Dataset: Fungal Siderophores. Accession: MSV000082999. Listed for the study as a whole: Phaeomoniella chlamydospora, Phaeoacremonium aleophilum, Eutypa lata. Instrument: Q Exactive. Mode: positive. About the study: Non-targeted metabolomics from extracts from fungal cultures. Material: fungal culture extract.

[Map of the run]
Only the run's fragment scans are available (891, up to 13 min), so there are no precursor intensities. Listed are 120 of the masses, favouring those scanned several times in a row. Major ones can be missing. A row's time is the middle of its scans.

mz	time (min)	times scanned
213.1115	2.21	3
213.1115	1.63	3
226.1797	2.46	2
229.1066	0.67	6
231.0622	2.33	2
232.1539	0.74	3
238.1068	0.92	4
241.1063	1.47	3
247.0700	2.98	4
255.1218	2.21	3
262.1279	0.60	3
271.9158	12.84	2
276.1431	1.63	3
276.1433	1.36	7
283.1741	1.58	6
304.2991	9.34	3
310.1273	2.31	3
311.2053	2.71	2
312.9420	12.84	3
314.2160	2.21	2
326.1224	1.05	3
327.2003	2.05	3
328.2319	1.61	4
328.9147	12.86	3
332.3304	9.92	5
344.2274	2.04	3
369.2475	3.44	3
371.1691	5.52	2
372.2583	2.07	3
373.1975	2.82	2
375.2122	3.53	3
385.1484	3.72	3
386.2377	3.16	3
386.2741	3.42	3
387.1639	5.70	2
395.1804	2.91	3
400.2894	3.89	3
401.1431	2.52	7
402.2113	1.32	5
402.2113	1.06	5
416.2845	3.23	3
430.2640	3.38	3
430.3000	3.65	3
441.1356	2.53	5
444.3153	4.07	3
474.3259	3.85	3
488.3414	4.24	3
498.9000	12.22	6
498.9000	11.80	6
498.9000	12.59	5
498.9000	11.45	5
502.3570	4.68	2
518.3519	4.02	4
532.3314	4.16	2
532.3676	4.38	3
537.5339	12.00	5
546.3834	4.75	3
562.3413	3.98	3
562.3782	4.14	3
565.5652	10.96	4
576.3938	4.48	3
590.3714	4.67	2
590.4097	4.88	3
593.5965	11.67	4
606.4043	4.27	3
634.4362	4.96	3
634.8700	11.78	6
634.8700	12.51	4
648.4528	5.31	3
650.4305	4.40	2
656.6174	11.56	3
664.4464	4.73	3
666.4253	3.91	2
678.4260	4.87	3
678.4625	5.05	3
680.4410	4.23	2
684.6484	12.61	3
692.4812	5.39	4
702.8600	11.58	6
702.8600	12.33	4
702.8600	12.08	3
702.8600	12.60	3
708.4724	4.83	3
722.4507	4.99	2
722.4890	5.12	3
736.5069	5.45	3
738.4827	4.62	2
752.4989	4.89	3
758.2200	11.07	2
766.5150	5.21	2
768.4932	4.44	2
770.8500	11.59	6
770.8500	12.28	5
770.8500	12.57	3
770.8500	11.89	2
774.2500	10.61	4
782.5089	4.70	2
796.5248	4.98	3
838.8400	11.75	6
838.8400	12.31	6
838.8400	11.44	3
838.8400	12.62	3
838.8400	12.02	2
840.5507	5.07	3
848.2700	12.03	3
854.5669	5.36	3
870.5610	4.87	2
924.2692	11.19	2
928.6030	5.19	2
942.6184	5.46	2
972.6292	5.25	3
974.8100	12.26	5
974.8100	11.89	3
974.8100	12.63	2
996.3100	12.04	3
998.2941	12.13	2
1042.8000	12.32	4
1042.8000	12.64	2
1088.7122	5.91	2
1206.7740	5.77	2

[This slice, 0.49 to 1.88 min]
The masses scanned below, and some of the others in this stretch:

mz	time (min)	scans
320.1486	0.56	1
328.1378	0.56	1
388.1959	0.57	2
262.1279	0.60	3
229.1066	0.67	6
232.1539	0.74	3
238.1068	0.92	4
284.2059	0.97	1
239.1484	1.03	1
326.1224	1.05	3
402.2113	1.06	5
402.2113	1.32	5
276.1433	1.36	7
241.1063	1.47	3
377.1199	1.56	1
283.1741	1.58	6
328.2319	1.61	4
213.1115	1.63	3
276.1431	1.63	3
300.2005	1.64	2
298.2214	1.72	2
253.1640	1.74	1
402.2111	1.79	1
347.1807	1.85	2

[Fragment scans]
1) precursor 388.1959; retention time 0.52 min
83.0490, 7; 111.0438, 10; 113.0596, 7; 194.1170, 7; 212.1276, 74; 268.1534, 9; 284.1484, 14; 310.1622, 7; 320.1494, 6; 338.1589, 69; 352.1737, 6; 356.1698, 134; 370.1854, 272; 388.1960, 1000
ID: Tentative composition C18H30NO8+. Estimated probability 0.81.
Annotated peaks: 212.1276 C11H18NO3+; 284.1484 C14H22NO5+; 338.1589 C17H24NO6+; 356.1698 C17H26NO7+ (loss of CH4O); 370.1854 C18H28NO7+ (loss of H2O); 388.1960 precursor

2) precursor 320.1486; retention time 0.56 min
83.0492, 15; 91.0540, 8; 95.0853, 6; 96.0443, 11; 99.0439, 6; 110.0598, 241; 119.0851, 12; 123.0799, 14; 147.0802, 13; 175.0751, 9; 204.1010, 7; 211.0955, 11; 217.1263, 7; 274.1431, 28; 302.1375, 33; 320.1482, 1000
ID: Composition C17H22NO5+; not identified further. Estimated probability 0.99.
Annotated peaks: 83.0492 C5H7O+; 96.0443 C5H6NO+; 110.0598 C6H8NO+; 119.0851 C9H11+; 123.0799 C8H11O+; 147.0802 C10H11O+; 211.0955 C11H15O4+; 274.1431 C16H20NO3+ (loss of CH2O2); 302.1375 C17H20NO4+ (loss of H2O); 320.1482 precursor

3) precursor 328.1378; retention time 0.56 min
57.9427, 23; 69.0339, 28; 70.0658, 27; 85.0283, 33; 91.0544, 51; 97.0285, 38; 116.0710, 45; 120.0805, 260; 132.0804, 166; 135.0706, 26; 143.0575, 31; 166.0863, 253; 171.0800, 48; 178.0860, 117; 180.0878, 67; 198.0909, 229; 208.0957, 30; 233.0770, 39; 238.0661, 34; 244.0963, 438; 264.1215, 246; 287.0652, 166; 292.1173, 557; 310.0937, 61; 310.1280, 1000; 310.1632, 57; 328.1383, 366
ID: C15H22NO7+; most likely C15H21NO7 as [M+H]+. No structure assigned. Estimated probability 0.76.
Annotated peaks: 91.0544 C7H7+; 116.0710 C5H10NO2+; 120.0805 C8H10N+; 132.0804 C9H10N+; 166.0863 C9H12NO2+; 171.0800 C12H11O+; 178.0860 C10H12NO2+; 198.0909 C13H12NO+; 244.0963 C14H14NO3+; 292.1173 C15H18NO5+ (loss of 2 H2O); 310.1280 C15H20NO6+ (loss of H2O); 328.1383 precursor
Possible structures for C15H21NO7 [M+H]+ (probability): O=CC(NC(Cc1ccccc1)C(=O)O)C(O)C(O)C(O)CO (0.10); other (0.90)

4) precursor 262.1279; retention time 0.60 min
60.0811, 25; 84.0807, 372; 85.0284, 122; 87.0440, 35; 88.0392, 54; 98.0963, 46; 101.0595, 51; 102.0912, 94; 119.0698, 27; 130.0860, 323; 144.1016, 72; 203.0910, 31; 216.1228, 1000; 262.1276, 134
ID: C11H20NO6+; most likely C11H19NO6 as [M+H]+. No structure assigned. Estimated probability 0.98. Class: Carboxylic acids and derivatives.
Annotated peaks: 84.0807 C5H10N+; 85.0284 C4H5O2+; 88.0392 C3H6NO2+; 98.0963 C6H12N+; 101.0595 C5H9O2+; 102.0912 C5H12NO+; 130.0860 C6H12NO2+; 144.1016 C7H14NO2+; 216.1228 C10H18NO4+ (loss of CH2O2); 262.1276 precursor

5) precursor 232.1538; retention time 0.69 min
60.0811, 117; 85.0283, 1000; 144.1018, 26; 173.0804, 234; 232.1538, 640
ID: C11H22NO4, seen as [M]+: CAR 4:0. (acylcarnitine).
Annotated peaks: 60.0811 C3H10N+; 85.0283 C4H5O2+; 144.1018 C7H14NO2+ (loss of C4H8O2); 173.0804 C8H13O4+ (loss of C3H9N); 232.1538 precursor

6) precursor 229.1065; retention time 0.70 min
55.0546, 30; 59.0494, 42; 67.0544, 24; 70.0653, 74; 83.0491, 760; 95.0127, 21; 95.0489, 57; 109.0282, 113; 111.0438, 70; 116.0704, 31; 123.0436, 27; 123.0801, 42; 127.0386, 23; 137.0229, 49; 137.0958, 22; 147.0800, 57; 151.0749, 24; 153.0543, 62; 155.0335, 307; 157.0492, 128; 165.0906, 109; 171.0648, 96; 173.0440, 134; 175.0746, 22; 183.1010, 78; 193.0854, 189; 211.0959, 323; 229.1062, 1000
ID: C11H17O5+; most likely C11H16O5 as [M+H]+. No structure assigned. Estimated probability 0.99.
Annotated peaks: 59.0494 C3H7O+; 83.0491 C5H7O+; 95.0489 C6H7O+; 109.0282 C6H5O2+; 111.0438 C6H7O2+; 123.0801 C8H11O+; 147.0800 C10H11O+; 153.0543 C8H9O3+ (loss of C3H8O2); 155.0335 C7H7O4+ (loss of C4H10O); 157.0492 C7H9O4+ (loss of C4H8O); 165.0906 C10H13O2+ (loss of CH2O2 + H2O); 171.0648 C8H11O4+ (loss of C3H6O); 173.0440 C7H9O5+ (loss of C4H8); 183.1010 C10H15O3+ (loss of CH2O2); 193.0854 C11H13O3+ (loss of 2 H2O); 211.0959 C11H15O4+ (loss of H2O); 229.1062 precursor
Possible structures for C11H16O5 [M+H]+ (probability): CC1(C)CC(=O)C2=C(CC(O)C(O)C2O)O1 (in silico) (0.09); CC1(C)CC(=O)C2=C(O1)C(O)C(O)C(O)C2 (in silico) (0.03); other (0.88)

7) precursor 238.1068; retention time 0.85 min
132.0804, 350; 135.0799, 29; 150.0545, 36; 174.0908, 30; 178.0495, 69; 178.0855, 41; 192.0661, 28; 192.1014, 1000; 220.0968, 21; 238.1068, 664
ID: C12H16NO4+; most likely C12H15NO4 as [M+H]+. No structure assigned. Estimated probability 0.99. Class: Carboxylic acids and derivatives.
Annotated peaks: 132.0804 C9H10N+; 178.0495 C9H8NO3+ (loss of C3H8O); 178.0855 C10H12NO2+ (loss of C2H4O2); 192.1014 C11H14NO2+ (loss of CH2O2); 238.1068 precursor
Possible structures for C12H15NO4 [M+H]+ (probability): 2-(2-carboxyethylamino)-3-phenylpropanoic acid, O=C(O)CCNC(Cc1ccccc1)C(=O)O (in silico) (0.22); other (0.78)

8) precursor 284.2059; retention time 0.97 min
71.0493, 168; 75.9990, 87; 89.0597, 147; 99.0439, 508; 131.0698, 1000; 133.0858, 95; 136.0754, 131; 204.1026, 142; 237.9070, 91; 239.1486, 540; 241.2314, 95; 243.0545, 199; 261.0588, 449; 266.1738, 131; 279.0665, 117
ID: Tentative composition C12H30NO6+. This spectrum alone may not be enough to confirm it. Estimated probability 0.60.
Annotated peaks: 71.0493 C4H7O+; 89.0597 C4H9O2+; 99.0439 C5H7O2+; 131.0698 C6H11O3+; 239.1486 C10H23O6+ (loss of C2H7N)

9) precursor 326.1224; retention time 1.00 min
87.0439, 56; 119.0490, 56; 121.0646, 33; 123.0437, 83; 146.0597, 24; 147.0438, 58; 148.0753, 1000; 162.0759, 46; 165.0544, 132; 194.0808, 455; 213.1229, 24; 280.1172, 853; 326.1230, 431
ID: [M+H]+ of C15H19NO7; a weak lead is O=C(O)CCCC(NC(Cc1ccc(O)cc1)C(=O)O)C(=O)O or something close to it. Estimated probability 0.58. Class: Carboxylic acids and derivatives.
Annotated peaks: 87.0439 C4H7O2+; 119.0490 C8H7O+; 123.0437 C7H7O2+; 147.0438 C9H7O2+; 148.0753 C9H10NO+; 162.0759 C6H12NO4+; 165.0544 C9H9O3+; 194.0808 C10H12NO3+; 280.1172 C14H18NO5+ (loss of CH2O2); 326.1230 precursor
Possible structures (probability): O=C(O)CCCC(NC(Cc1ccc(O)cc1)C(=O)O)C(=O)O as [M+H]+ (0.36); CC(=O)OC(C)C(NC(Cc1ccc(O)cc1)C(=O)O)C(=O)O as [M+H]+ (0.04); N-Fructosyl tyrosine, O=C(O)C(Cc1ccc(O)cc1)NCC1(O)OC(CO)C(O)C1O as [M+H-H2O]+ (0.03); other (0.57)

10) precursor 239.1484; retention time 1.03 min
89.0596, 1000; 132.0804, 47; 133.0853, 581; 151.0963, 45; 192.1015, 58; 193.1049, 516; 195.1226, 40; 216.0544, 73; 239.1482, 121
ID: [M+H]+ of C10H22O6, probably pentaethylene glycol, OCCOCCOCCOCCOCCO. Estimated probability 0.81. Class: Organooxygen compounds.
Annotated peaks: 89.0596 C4H9O2+; 151.0963 C6H15O4+ (loss of C4H8O2); 239.1482 precursor
Possible structures for C10H22O6 [M+H]+ (probability): pentaethylene glycol, OCCOCCOCCOCCOCCO (0.81); other (0.19)

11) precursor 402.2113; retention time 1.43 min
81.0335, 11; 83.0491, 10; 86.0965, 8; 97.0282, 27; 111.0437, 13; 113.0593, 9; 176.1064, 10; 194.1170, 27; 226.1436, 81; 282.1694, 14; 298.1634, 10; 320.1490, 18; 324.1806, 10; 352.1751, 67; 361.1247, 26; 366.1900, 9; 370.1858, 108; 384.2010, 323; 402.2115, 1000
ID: C19H32NO8+; most likely C19H31NO8 as [M+H]+. No structure assigned. Estimated probability 0.77.
Annotated peaks: 97.0282 C5H5O2+; 194.1170 C11H16NO2+; 226.1436 C12H20NO3+; 282.1694 C15H24NO4+; 320.1490 C17H22NO5+; 352.1751 C18H26NO6+; 370.1858 C18H28NO7+ (loss of CH4O); 384.2010 C19H30NO7+ (loss of H2O); 402.2115 precursor

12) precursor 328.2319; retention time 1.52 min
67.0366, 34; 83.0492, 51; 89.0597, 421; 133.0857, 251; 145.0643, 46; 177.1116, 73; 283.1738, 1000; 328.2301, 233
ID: [M+NH4]+ of C14H30O7; best candidate, uncertain: CCOCCOCCOCCOCCOCCOCCO. Estimated probability 0.62. Class: Organooxygen compounds.
Annotated peaks: 83.0492 C5H7O+; 89.0597 C4H9O2+; 145.0643 C10H9O+; 283.1738 C12H27O7+ (loss of C2H7N); 328.2301 precursor
Possible structures for C14H30O7 [M+NH4]+ (probability): CCOCCOCCOCCOCCOCCOCCO (0.62); other (0.38)

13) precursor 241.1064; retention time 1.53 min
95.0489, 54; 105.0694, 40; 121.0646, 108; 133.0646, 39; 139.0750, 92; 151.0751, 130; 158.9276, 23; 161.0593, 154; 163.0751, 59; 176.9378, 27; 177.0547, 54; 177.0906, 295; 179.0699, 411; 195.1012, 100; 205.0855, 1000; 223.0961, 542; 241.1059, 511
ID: C12H17O5+; most likely C12H16O5 as [M+H]+. No structure assigned. Estimated probability 0.95.
Annotated peaks: 95.0489 C6H7O+; 121.0646 C8H9O+; 139.0750 C8H11O2+; 151.0751 C9H11O2+ (loss of C3H6O3); 161.0593 C10H9O2+; 163.0751 C10H11O2+ (loss of C2H6O3); 177.0547 C10H9O3+; 177.0906 C11H13O2+ (loss of CH2O2 + H2O); 179.0699 C10H11O3+ (loss of C2H6O2); 195.1012 C11H15O3+ (loss of CH2O2); 205.0855 C12H13O3+ (loss of 2 H2O); 223.0961 C12H15O4+ (loss of H2O); 241.1059 precursor

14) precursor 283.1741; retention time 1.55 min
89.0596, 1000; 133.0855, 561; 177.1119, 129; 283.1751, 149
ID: Hexaethylene glycol, C12H26O7, [M+H]+, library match (level 2). SMILES OCCOCCOCCOCCOCCOCCO. Belongs to Organic oxygen compounds / Organooxygen compounds.
Annotated peaks: 89.0596 C4H9O2+; 283.1751 precursor

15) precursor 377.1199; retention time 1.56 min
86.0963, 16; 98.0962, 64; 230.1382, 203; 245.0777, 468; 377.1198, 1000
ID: Precursor loses C5H8O4 to 245.0777. Small ions: 98.0962 C6H12N+.

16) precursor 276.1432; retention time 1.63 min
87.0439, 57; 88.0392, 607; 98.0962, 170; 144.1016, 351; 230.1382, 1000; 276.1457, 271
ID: C12H22NO6+; most likely C12H21NO6 as [M+H]+. No structure assigned. Estimated probability 0.99. Class: Carboxylic acids and derivatives.
Annotated peaks: 87.0439 C4H7O2+; 88.0392 C3H6NO2+; 98.0962 C6H12N+; 144.1016 C7H14NO2+; 230.1382 C11H20NO4+ (loss of CH2O2); 276.1457 precursor

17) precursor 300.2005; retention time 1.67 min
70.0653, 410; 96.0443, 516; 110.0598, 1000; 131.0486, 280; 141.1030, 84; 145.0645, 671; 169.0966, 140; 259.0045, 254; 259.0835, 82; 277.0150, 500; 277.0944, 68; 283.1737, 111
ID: Elutes with scan 14, and the two masses fit one molecule, C12H26O7, as [M+H]+ there and [M+NH4]+ here. Without that clue: Precursor loses NH3 to 283.1737. Small ions: 169.0966 C8H13N2O2+, 110.0598 C6H8NO+, 96.0443 C5H6NO+, 70.0653 C4H8N+.

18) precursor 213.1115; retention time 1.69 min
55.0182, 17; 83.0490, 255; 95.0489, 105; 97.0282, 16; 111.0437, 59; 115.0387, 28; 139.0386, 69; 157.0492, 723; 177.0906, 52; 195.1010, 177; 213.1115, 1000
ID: C11H17O4+; most likely C11H16O4 as [M+H]+. No structure assigned. Estimated probability 0.99.
Annotated peaks: 83.0490 C5H7O+; 95.0489 C6H7O+; 111.0437 C6H7O2+; 139.0386 C7H7O3+ (loss of C4H10O); 157.0492 C7H9O4+ (loss of C4H8); 177.0906 C11H13O2+ (loss of 2 H2O); 195.1010 C11H15O3+ (loss of H2O); 213.1115 precursor
Possible structures for C11H16O4 [M+H]+ (probability): CC1(C)CC(=O)C2=C(CC(O)C(O)C2)O1 (in silico) (0.12); CC(C)=CC(=O)C1CC(O)C2OC2C1O (0.10); other (0.78)

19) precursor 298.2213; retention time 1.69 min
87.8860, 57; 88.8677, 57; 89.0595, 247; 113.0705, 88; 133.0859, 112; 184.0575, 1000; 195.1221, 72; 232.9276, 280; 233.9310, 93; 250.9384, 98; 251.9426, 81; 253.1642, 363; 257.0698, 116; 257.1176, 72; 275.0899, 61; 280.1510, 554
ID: Precursor loses C2H7N to 253.1642. Small ions: 89.0595 C4H9O2+.

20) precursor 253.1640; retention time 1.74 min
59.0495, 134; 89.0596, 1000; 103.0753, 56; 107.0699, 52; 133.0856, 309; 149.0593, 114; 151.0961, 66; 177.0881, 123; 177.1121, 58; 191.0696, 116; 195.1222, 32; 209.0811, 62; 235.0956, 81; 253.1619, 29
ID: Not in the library, but it fragments like Tetraethyleneglycol monobutyl ether (CCCCOCCOCCOCCOCCO) offset by +1.9793 = +O -CH2. 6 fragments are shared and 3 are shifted. Ion C11H25O6+, neutral C11H24O6. Treat the relationship as a lead only.
Annotated peaks: 59.0495 C3H7O+; 89.0596 C4H9O2+; 103.0753 C5H11O2+; 107.0699 C4H11O3+; 151.0961 C6H15O4+; 195.1222 C8H19O5+ (loss of C3H6O); 253.1619 precursor

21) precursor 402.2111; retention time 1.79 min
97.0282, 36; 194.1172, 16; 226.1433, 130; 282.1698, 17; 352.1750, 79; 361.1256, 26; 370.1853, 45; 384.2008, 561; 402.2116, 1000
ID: C19H32NO8+; most likely C19H31NO8 as [M+H]+. No structure assigned. Estimated probability 0.76.
Annotated peaks: 97.0282 C5H5O2+; 226.1433 C12H20NO3+; 352.1750 C18H26NO6+; 370.1853 C18H28NO7+ (loss of CH4O); 384.2008 C19H30NO7+ (loss of H2O); 402.2116 precursor

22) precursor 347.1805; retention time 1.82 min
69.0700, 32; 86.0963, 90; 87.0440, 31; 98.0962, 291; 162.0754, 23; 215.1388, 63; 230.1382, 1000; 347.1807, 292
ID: Tentative composition C15H27N2O7+. Estimated probability 0.61.
Annotated peaks: 86.0963 C5H12N+; 98.0962 C6H12N+; 215.1388 C10H19N2O3+; 230.1382 C11H20NO4+; 347.1807 precursor

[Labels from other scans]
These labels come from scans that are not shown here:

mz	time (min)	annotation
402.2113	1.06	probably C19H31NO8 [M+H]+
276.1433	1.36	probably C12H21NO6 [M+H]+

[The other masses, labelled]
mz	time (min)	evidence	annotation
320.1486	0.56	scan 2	C17H22NO5+
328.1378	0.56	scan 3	probably C15H21NO7 [M+H]+
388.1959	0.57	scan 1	tentatively C18H30NO8+
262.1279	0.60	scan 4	probably C11H19NO6 [M+H]+
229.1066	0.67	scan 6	probably C11H16O5 [M+H]+
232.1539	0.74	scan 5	putatively CAR 4:0, C11H22NO4 [M]+
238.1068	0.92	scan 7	probably C12H15NO4 [M+H]+
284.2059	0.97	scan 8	tentatively C12H30NO6+
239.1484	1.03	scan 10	likely pentaethylene glycol, C10H22O6 [M+H]+, usually a lab contaminant
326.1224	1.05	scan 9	tentatively O=C(O)CCCC(NC(Cc1ccc(O)cc1)C(=O)O)C(=O)O or an isomer, C15H19NO7 [M+H]+
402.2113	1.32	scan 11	probably C19H31NO8 [M+H]+
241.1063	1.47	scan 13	probably C12H16O5 [M+H]+
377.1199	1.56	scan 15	unknown
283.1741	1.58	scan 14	putatively Hexaethylene glycol, C12H26O7 [M+H]+, usually a lab contaminant
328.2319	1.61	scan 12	tentatively CCOCCOCCOCCOCCOCCOCCO, C14H30O7 [M+NH4]+, usually a lab contaminant
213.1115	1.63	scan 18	probably C11H16O4 [M+H]+
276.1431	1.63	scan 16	probably C12H21NO6 [M+H]+
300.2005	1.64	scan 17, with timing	probably [M+NH4]+ of the molecule that gives 283.1741 (putatively Hexaethylene glycol), usually a lab contaminant
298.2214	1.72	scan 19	unknown
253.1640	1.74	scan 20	C11H25O6+
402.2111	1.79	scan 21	probably C19H31NO8 [M+H]+
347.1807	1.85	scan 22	tentatively C15H27N2O7+

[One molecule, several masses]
- At 1.58 min, 2 masses probably come from one molecule, putatively Hexaethylene glycol (C12H26O7), usually a lab contaminant: 283.1741 [M+H]+ and 300.2005 [M+NH4]+.